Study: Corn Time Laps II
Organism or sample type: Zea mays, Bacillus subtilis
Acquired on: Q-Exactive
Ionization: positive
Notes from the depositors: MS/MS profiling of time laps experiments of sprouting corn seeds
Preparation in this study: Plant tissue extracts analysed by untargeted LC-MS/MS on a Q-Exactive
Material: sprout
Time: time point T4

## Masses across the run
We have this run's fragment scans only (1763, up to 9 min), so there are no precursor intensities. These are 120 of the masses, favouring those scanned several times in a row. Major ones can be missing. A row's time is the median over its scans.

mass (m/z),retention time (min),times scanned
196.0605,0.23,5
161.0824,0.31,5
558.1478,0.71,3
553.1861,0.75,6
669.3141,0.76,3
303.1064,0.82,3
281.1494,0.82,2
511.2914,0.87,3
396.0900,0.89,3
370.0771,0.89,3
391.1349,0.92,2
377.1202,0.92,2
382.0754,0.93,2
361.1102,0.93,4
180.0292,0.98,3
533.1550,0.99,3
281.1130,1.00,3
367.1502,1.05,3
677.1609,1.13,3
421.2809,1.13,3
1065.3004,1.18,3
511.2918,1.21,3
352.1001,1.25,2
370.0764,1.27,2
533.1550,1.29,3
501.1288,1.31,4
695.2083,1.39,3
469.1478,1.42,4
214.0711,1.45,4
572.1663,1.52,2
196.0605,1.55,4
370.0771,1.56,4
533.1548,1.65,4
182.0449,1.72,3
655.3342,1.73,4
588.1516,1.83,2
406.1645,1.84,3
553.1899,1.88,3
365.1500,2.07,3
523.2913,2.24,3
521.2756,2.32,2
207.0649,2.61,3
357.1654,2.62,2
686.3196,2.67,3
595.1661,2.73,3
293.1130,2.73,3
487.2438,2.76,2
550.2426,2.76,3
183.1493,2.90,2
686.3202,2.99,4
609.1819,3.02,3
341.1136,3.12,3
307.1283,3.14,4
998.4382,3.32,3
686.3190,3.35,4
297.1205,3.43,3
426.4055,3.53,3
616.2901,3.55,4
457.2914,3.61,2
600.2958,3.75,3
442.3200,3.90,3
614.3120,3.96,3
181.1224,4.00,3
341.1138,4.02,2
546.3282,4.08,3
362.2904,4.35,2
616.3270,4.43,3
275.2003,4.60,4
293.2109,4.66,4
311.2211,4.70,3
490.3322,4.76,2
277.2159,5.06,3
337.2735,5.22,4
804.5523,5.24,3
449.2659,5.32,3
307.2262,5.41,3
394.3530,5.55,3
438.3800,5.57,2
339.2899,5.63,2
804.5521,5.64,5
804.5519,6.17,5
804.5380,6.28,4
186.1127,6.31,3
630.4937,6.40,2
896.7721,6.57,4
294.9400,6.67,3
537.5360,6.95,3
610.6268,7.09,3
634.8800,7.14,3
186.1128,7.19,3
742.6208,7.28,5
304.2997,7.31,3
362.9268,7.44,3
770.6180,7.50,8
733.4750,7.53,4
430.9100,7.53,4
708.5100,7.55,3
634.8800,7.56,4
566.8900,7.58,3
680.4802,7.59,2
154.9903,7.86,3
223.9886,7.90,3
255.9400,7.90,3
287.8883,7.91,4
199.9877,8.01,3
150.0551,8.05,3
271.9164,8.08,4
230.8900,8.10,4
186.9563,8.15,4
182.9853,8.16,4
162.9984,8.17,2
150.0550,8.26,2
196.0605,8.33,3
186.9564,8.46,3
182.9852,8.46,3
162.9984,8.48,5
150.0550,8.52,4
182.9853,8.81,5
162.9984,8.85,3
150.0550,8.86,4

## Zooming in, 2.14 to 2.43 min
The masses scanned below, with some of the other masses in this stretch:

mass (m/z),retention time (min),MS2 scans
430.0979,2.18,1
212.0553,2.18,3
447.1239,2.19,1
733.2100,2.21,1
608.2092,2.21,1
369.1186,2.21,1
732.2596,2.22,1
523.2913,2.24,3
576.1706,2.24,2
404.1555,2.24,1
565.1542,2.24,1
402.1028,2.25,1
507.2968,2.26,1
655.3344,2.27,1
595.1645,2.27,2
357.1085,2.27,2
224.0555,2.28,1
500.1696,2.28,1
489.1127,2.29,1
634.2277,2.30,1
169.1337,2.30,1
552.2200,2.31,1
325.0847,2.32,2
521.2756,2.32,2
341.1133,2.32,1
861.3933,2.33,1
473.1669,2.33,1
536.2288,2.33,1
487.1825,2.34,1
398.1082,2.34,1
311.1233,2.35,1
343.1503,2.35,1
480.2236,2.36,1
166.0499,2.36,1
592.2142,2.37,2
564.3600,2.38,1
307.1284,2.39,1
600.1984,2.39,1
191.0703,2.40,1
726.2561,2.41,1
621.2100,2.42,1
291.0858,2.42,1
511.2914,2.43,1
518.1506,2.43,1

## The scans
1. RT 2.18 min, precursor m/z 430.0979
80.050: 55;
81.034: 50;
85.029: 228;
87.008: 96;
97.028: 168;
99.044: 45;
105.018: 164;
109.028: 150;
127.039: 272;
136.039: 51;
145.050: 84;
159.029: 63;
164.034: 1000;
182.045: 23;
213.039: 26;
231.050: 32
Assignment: Composition C17H20NO12+; not identified further. Estimated probability 0.99.
Annotated peaks:
80.050 C5H6N+
81.034 C5H5O+
85.029 C4H5O2+
87.008 C3H3O3+
97.028 C5H5O2+
99.044 C5H7O2+
105.018 C3H5O4+
109.028 C6H5O2+
127.039 C6H7O3+
136.039 C7H6NO2+
145.050 C6H9O4+
159.029 C6H7O5+
164.034 C8H6NO3+

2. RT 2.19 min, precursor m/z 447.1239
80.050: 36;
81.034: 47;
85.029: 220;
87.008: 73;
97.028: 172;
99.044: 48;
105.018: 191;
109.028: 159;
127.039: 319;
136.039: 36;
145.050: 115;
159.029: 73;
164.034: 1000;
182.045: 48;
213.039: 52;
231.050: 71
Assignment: Ion formula probably C17H23N2O12+. Estimated probability 0.51.
Annotated peaks:
81.034 C5H5O+
85.029 C4H5O2+
87.008 C3H3O3+
97.028 C5H5O2+
99.044 C5H7O2+
105.018 C3H5O4+
109.028 C6H5O2+
127.039 C6H7O3+
145.050 C6H9O4+
159.029 C6H7O5+
164.034 C8H6NO3+
182.045 C8H8NO4+
213.039 C9H9O6+
231.050 C9H11O7+

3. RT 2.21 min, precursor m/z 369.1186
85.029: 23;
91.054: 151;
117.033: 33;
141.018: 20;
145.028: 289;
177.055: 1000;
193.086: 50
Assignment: Composition C17H21O9+; not identified further. Estimated probability 1.00.
Annotated peaks:
91.054 C7H7+
145.028 C9H5O2+
177.055 C10H9O3+
193.086 C11H13O3+

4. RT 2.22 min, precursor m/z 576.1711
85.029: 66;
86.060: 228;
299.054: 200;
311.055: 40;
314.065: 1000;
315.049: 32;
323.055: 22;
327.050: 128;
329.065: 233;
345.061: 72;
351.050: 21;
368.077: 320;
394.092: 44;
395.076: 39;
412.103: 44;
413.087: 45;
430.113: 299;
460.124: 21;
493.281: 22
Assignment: Ion formula probably C27H30NO13+. Another ion of the same compound would help confirm this. Estimated probability 0.82.
Annotated peaks:
85.029 C4H5O2+
86.060 C4H8NO+
299.054 C16H11O6+
311.055 C17H11O6+
314.065 C16H12NO6+
327.050 C17H11O7+
329.065 C17H13O7+
345.061 C17H13O8+
368.077 C19H14NO7+
394.092 C21H16NO7+
412.103 C21H18NO8+
413.087 C21H17O9+
430.113 C21H20NO9+

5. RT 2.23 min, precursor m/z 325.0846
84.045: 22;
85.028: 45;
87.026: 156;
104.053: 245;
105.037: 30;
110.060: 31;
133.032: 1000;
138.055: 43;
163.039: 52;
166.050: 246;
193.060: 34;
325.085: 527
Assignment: Formula candidates: C14H17N2O5S+, score 0.51. Top candidate: [M+H]+ of C14H16N2O5S. If C14H17N2O5S+: assigned product ions: 166.050 C8H8NO3+, 163.039 C9H7O3+, 138.055 C7H8NO2+, 133.032 C5H9O2S+, 104.053 C4H10NS+, 87.026 C4H7S+, 85.028 C4H5O2+.

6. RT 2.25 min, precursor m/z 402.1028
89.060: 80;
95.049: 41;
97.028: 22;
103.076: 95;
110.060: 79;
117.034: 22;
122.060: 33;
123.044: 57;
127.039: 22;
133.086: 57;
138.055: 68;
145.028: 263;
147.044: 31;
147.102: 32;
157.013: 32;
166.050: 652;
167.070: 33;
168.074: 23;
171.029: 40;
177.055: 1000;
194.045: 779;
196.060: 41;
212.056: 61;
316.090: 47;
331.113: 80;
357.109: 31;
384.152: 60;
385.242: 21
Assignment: Level 4: C16H20NO11+.
Annotated peaks:
89.060 C4H9O2+
95.049 C6H7O+
103.076 C5H11O2+
123.044 C7H7O2+
133.086 C6H13O3+
145.028 C9H5O2+
166.050 C8H8NO3+
171.029 C7H7O5+
177.055 C10H9O3+
194.045 C9H8NO4+
196.060 C9H10NO4+
212.056 C9H10NO5+

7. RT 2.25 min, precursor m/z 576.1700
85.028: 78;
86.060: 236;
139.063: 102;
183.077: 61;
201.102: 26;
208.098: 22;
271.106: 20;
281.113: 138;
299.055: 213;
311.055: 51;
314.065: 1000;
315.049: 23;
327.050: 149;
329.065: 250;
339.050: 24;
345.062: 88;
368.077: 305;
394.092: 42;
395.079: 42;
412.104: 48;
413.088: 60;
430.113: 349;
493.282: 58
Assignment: Mass differences fit C6H10O4 to 430.113. Small ions: 86.060 C4H8NO+, 85.028 C4H5O2+.

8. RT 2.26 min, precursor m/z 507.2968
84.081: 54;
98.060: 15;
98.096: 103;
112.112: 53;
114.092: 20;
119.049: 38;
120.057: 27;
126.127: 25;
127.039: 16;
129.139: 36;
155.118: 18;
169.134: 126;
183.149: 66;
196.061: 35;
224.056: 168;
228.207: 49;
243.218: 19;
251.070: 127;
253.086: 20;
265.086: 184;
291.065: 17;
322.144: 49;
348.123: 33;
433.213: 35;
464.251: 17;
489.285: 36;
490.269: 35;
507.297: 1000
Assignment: Ion C29H39N4O4+, likely [M+H]+ of C29H38N4O4; structure open. Estimated probability 0.98.
Annotated peaks:
84.081 C5H10N+
98.060 C5H8NO+
98.096 C6H12N+
112.112 C7H14N+
114.092 C6H12NO+
119.049 C8H7O+
120.057 C8H8O+•
126.127 C8H16N+
127.039 C6H7O3+
129.139 C7H17N2+
155.118 C8H15N2O+
169.134 C9H17N2O+
183.149 C10H19N2O+
196.061 C9H10NO4+
228.207 C12H26N3O+
243.218 C12H27N4O+
251.070 C16H11O3+
253.086 C16H13O3+
265.086 C17H13O3+
291.065 C18H11O4+
322.144 C20H20NO3+
348.123 C21H18NO4+
433.213 C26H29N2O4+ (C3H10N2 lost)
489.285 C29H37N4O3+ (H2O lost)
490.269 C29H36N3O4+ (NH3 lost)
507.297 C29H39N4O4+ precursor

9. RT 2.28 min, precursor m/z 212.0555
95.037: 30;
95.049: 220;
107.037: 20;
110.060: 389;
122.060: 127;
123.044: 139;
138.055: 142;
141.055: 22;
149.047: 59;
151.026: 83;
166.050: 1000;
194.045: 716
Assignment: [M+H]+ of C9H9NO5, probably DIMBOA, COc1ccc2c(c1)OC(O)C(=O)N2O. Estimated probability 0.80.
Structure candidates for C9H9NO5 [M+H]+, most likely first:
80% DIMBOA, COc1ccc2c(c1)OC(O)C(=O)N2O
20% none of these
Annotated peaks:
95.049 C6H7O+
110.060 C6H8NO+
122.060 C7H8NO+ (C2H2O4 lost)
123.044 C7H7O2+ (C2H3NO3 lost)
138.055 C7H8NO2+ (C2H2O3 lost)
166.050 C8H8NO3+ (CH2O2 lost)
194.045 C9H8NO4+ (H2O lost)

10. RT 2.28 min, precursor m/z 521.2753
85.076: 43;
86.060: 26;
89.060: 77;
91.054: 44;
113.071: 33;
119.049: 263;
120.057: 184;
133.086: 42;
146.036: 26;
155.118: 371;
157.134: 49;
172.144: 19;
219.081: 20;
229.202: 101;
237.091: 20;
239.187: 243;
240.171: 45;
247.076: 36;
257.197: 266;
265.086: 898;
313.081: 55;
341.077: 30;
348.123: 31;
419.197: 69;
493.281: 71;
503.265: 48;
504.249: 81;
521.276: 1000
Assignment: Ion formula probably C29H37N4O5+. Estimated probability 0.63.
Annotated peaks:
85.076 C4H9N2+
91.054 C7H7+
119.049 C8H7O+
120.057 C8H8O+•
155.118 C8H15N2O+
157.134 C8H17N2O+
229.202 C11H25N4O+
239.187 C12H23N4O+
240.171 C12H22N3O2+
247.076 C17H11O2+
257.197 C12H25N4O2+
265.086 C17H13O3+
313.081 C16H13N2O5+
419.197 C25H27N2O4+
493.281 C28H37N4O4+ (CO lost)
503.265 C29H35N4O4+ (H2O lost)
504.249 C29H34N3O5+ (NH3 lost)
521.276 C29H37N4O5+ precursor

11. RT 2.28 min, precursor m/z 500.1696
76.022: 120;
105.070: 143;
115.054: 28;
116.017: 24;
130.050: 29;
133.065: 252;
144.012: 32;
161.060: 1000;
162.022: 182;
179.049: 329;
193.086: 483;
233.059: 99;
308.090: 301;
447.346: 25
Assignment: Ion C21H30N3O9S+, likely [M+H]+ of C21H29N3O9S; structure open. Estimated probability 1.00. Likely class: Carboxylic acids and derivatives.
Structure candidates for C21H29N3O9S [M+H]+, most likely first:
43% S-sinapylglutathione, COc1cc(C=CCSCC(NC(=O)CCC(N)C(=O)O)C(=O)NCC(=O)O)cc(OC)c1O
6% sinapyl-glutathione, COc1cc(C=CCNC(CCC(=O)NC(CS)C(=O)NCC(=O)O)C(=O)O)cc(OC)c1O
51% none of these
Annotated peaks:
76.022 C2H6NS+
105.070 C8H9+
133.065 C9H9O+
161.060 C10H9O2+
162.022 C5H8NO3S+
193.086 C11H13O3+

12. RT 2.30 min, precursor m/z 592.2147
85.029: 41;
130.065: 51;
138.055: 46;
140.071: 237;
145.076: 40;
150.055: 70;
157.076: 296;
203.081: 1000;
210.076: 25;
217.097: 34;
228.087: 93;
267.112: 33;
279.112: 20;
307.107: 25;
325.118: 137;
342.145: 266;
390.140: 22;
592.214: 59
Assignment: Small ions: 157.076 C10H9N2+, 140.071 C7H10NO2+, 130.065 C9H8N+. Formula candidates: C27H34N3O12+, score 0.09.

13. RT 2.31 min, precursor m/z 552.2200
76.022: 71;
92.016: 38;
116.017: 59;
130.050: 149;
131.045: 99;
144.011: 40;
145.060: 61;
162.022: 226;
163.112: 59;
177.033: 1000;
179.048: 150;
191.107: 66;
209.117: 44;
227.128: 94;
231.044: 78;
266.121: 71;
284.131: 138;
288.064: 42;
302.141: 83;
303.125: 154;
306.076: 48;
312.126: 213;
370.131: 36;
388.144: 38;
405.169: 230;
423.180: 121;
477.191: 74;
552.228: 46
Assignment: Ion C22H38N3O11S+, likely [M+H]+ of C22H37N3O11S; structure open. Estimated probability 0.98. Likely class: Carboxylic acids and derivatives.
Annotated peaks:
76.022 C2H6NS+
116.017 C4H6NOS+
130.050 C5H8NO3+
131.045 C4H7N2O3+
145.060 C5H9N2O3+
162.022 C5H8NO3S+
163.112 C11H15O+
191.107 C12H15O2+
209.117 C12H17O3+
227.128 C12H19O4+
266.121 C14H20NO2S+
284.131 C14H22NO3S+
288.064 C10H14N3O5S+
302.141 C14H24NO4S+
303.125 C14H23O5S+
306.076 C10H16N3O6S+
312.126 C15H22NO4S+
405.169 C17H29N2O7S+
423.180 C17H31N2O8S+
477.191 C20H33N2O9S+ (C2H5NO2 lost)
552.228 C22H38N3O11S+ precursor

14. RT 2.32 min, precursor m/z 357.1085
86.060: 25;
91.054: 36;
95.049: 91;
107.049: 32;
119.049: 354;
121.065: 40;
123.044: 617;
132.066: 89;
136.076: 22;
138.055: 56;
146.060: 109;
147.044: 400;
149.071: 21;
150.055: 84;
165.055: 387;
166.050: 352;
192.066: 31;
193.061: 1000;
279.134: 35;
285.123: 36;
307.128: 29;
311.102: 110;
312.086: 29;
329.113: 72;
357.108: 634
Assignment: Ion C18H17N2O6+, likely [M+H]+ of C18H16N2O6; structure open. Estimated probability 0.72. Likely class: Carboxylic acids and derivatives.
Annotated peaks:
95.049 C6H7O+
119.049 C8H7O+
121.065 C8H9O+
123.044 C7H7O2+
132.066 C5H10NO3+
138.055 C7H8NO2+
146.060 C9H8NO+
147.044 C9H7O2+
150.055 C8H8NO2+
165.055 C9H9O3+
166.050 C8H8NO3+
193.061 C9H9N2O3+
311.102 C17H15N2O4+ (CH2O2 lost)
329.113 C17H17N2O5+ (CO lost)
357.108 C18H17N2O6+ precursor

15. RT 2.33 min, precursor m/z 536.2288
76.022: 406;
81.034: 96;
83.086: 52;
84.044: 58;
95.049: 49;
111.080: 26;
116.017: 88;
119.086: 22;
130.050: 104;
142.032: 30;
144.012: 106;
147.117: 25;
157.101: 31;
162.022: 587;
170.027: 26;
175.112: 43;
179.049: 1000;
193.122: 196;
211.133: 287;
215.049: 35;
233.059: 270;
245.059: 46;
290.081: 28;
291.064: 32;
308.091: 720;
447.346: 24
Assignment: Ion C22H38N3O10S+, likely [M+H]+ of C22H37N3O10S; structure open. Estimated probability 0.98.
Annotated peaks:
76.022 C2H6NS+
81.034 C5H5O+
83.086 C6H11+
84.044 C4H6NO+
95.049 C6H7O+
116.017 C4H6NOS+
130.050 C5H8NO3+
144.012 C5H6NO2S+
162.022 C5H8NO3S+
175.112 C12H15O+
193.122 C12H17O2+
211.133 C12H19O3+
308.091 C10H18N3O6S+

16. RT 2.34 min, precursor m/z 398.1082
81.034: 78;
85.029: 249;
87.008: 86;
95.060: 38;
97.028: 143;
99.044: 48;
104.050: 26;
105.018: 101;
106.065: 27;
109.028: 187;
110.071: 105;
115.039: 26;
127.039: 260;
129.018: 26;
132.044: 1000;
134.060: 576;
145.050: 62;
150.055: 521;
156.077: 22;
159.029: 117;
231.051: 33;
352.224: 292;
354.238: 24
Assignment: Ion C17H20NO10+, likely [M+H]+ of C17H19NO10; structure open. Estimated probability 0.94. Likely class: Organooxygen compounds.
Structure candidates for C17H19NO10 [M+H]+, most likely first:
18% O=C(O)CC(=O)OCC1OC(OC2C(O)=Nc3ccccc32)C(O)C(O)C1O (in silico)
82% none of these
Annotated peaks:
81.034 C5H5O+
85.029 C4H5O2+
87.008 C3H3O3+
97.028 C5H5O2+
99.044 C5H7O2+
105.018 C3H5O4+
109.028 C6H5O2+
127.039 C6H7O3+
132.044 C8H6NO+
134.060 C8H8NO+
145.050 C6H9O4+
150.055 C8H8NO2+
159.029 C6H7O5+

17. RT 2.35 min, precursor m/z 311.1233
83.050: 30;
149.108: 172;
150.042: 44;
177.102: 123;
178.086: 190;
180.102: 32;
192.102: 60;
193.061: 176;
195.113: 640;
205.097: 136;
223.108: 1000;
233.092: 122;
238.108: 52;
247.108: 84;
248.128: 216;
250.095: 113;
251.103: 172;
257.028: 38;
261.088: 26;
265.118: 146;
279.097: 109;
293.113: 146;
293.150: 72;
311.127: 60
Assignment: Ion C14H19N2O6+, likely [M+H]+ of C14H18N2O6; structure open. Estimated probability 0.85. Likely class: Carboxylic acids and derivatives.
Annotated peaks:
149.108 C9H13N2+
177.102 C10H13N2O+
178.086 C10H12NO2+
192.102 C11H14NO2+
193.061 C9H9N2O3+
195.113 C10H15N2O2+
205.097 C11H13N2O2+
223.108 C11H15N2O3+ (C3H4O3 lost)
233.092 C12H13N2O3+ (C2H6O3 lost)
238.108 C12H16NO4+ (C2H3NO2 lost)
247.108 C13H15N2O3+ (CH2O2 + H2O lost)
250.095 C12H14N2O4+•
251.103 C12H15N2O4+ (C2H4O2 lost)
265.118 C13H17N2O4+ (CH2O2 lost)
279.097 C13H15N2O5+ (CH4O lost)
293.113 C14H17N2O5+ (H2O lost)
311.127 C14H19N2O6+ precursor

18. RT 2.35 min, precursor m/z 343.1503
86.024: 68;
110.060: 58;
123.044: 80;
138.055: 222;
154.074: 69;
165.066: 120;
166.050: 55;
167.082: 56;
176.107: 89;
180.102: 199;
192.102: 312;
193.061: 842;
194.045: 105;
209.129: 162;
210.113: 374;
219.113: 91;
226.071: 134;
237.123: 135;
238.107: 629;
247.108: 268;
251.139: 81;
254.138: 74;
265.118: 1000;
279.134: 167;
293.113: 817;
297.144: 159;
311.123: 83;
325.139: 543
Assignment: Ion C15H23N2O7+, likely [M+H]+ of C15H22N2O7; structure open. Estimated probability 0.96. Likely class: Carboxylic acids and derivatives.
Annotated peaks:
86.024 C3H4NO2+
110.060 C6H8NO+
123.044 C7H7O2+
138.055 C7H8NO2+
165.066 C8H9N2O2+
166.050 C8H8NO3+
167.082 C8H11N2O2+
176.107 C11H14NO+
180.102 C10H14NO2+
192.102 C11H14NO2+
193.061 C9H9N2O3+
194.045 C9H8NO4+
209.129 C11H17N2O2+
210.113 C11H16NO3+
219.113 C12H15N2O2+
226.071 C10H12NO5+
237.123 C12H17N2O3+
238.107 C12H16NO4+
247.108 C13H15N2O3+
251.139 C13H19N2O3+ (C2H4O4 lost)
254.138 C13H20NO4+ (C2H3NO3 lost)
265.118 C13H17N2O4+ (C2H6O3 lost)
279.134 C14H19N2O4+ (CH2O2 + H2O lost)
293.113 C14H17N2O5+
297.144 C14H21N2O5+ (CH2O2 lost)
311.123 C14H19N2O6+ (CH4O lost)
325.139 C15H21N2O6+ (H2O lost)

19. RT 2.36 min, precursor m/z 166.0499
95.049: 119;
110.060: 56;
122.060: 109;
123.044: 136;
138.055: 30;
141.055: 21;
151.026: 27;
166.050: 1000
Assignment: Tentative: Coixol (C8H7NO3, [M+H]+), o1c(=O)[nH]c2ccc(OC)cc12, or a close isomer.
Annotated peaks:
95.049 C6H7O+ (C2HNO2 lost)
110.060 C6H8NO+ (C2O2 lost)
122.060 C7H8NO+ (CO2 lost)
123.044 C7H7O2+ (HNCO lost)
138.055 C7H8NO2+ (CO lost)
151.026 C7H5NO3+•
166.050 C8H8NO3+ precursor

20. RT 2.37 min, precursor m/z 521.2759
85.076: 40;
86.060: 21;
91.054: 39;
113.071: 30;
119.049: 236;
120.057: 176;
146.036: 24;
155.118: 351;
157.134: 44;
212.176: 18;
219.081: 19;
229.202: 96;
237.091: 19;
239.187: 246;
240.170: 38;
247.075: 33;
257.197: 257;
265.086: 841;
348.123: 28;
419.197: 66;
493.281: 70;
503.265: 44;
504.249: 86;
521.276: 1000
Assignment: Ion formula probably C29H37N4O5+. Estimated probability 0.63.
Annotated peaks:
85.076 C4H9N2+
91.054 C7H7+
119.049 C8H7O+
120.057 C8H8O+•
155.118 C8H15N2O+
157.134 C8H17N2O+
229.202 C11H25N4O+
239.187 C12H23N4O+
240.170 C12H22N3O2+
257.197 C12H25N4O2+
265.086 C17H13O3+
419.197 C25H27N2O4+
493.281 C28H37N4O4+ (CO lost)
503.265 C29H35N4O4+ (H2O lost)
504.249 C29H34N3O5+ (NH3 lost)
521.276 C29H37N4O5+ precursor

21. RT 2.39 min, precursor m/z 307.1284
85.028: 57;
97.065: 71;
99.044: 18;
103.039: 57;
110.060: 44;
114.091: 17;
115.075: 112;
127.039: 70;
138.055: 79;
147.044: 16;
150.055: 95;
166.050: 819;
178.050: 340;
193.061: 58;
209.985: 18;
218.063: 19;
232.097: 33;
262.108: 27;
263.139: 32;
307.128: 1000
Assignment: Formula candidates: C15H19N2O5+, score 0.88. Top candidate: [M+H]+ of C15H18N2O5. If C15H19N2O5+: fragment formulas: 232.097 C13H14NO3+, 193.061 C9H9N2O3+, 178.050 C9H8NO3+, 166.050 C8H8NO3+, 150.055 C8H8NO2+, 138.055 C7H8NO2+, 127.039 C6H7O3+, 115.075 C6H11O2+, 110.060 C6H8NO+, 103.039 C4H7O3+, 97.065 C6H9O+, 85.028 C4H5O2+.

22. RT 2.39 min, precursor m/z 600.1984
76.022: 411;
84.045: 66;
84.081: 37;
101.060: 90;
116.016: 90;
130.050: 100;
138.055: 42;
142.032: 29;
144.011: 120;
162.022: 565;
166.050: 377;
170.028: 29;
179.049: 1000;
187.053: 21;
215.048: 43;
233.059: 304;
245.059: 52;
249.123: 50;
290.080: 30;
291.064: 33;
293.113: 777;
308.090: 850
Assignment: Small ions: 130.050 C5H8NO3+, 101.060 C5H9O2+, 84.045 C4H6NO+.

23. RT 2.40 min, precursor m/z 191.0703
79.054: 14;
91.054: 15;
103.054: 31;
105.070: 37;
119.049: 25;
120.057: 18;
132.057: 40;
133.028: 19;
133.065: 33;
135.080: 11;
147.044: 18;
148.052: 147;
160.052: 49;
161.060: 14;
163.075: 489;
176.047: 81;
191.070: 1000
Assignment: Level 2: 3,4-Dimethoxycinnamic acid | C11H12O4 | [M+H-H2O]+ | COc1ccc(C=CC(=O)O)cc1OC. Compound class: Cinnamic acids and derivatives.
Annotated peaks:
79.054 C6H7+
103.054 C8H7+ (C3H4O3 lost)
105.070 C8H9+ (C3H2O3 lost)
119.049 C8H7O+ (C3H4O2 lost)
133.028 C8H5O2+ (C3H6O lost)
133.065 C9H9O+ (C2H2O2 lost)
135.080 C9H11O+ (C2O2 lost)
147.044 C9H7O2+ coumaroyl acylium
148.052 C9H8O2+•
161.060 C10H9O2+ (CH2O lost)
163.075 C10H11O2+ (CO lost)
176.047 C10H8O3+•
191.070 C11H11O3+ precursor

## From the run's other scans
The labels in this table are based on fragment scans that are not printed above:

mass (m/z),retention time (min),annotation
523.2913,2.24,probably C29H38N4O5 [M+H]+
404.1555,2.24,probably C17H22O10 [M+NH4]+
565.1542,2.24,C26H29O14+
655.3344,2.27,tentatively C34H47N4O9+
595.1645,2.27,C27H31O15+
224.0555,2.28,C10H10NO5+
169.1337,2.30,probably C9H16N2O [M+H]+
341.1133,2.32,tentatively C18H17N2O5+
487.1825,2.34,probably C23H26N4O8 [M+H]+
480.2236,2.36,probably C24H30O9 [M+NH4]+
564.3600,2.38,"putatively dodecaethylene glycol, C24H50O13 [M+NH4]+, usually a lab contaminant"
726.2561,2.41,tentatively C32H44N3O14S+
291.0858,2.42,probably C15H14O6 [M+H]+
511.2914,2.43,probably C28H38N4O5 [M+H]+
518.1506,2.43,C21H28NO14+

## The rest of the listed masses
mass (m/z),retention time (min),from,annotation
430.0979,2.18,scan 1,C17H20NO12+
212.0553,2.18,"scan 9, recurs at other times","likely DIMBOA, C9H9NO5 [M+H]+ (perhaps background, or a peak's tail)"
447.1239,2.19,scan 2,tentatively C17H23N2O12+
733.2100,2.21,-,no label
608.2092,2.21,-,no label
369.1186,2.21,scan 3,C17H21O9+
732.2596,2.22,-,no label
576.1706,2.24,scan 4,tentatively C27H30NO13+
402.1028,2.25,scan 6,C16H20NO11+
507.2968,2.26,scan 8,probably C29H38N4O4 [M+H]+
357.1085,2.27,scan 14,probably C18H16N2O6 [M+H]+
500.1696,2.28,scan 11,probably C21H29N3O9S [M+H]+
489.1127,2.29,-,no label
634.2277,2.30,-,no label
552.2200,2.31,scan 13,probably C22H37N3O11S [M+H]+
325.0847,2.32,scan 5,no label
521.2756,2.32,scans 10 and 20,tentatively C29H37N4O5+
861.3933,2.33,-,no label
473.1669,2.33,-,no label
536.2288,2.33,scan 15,probably C22H37N3O10S [M+H]+
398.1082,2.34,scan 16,probably C17H19NO10 [M+H]+
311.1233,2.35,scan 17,probably C14H18N2O6 [M+H]+
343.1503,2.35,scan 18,probably C15H22N2O7 [M+H]+
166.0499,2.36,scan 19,"tentatively Coixol or an isomer, C8H7NO3 [M+H]+"
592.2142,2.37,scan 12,no label
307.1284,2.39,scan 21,no label
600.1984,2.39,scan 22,no label
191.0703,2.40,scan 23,"putatively 3,4-Dimethoxycinnamic acid, C11H12O4 [M+H-H2O]+"
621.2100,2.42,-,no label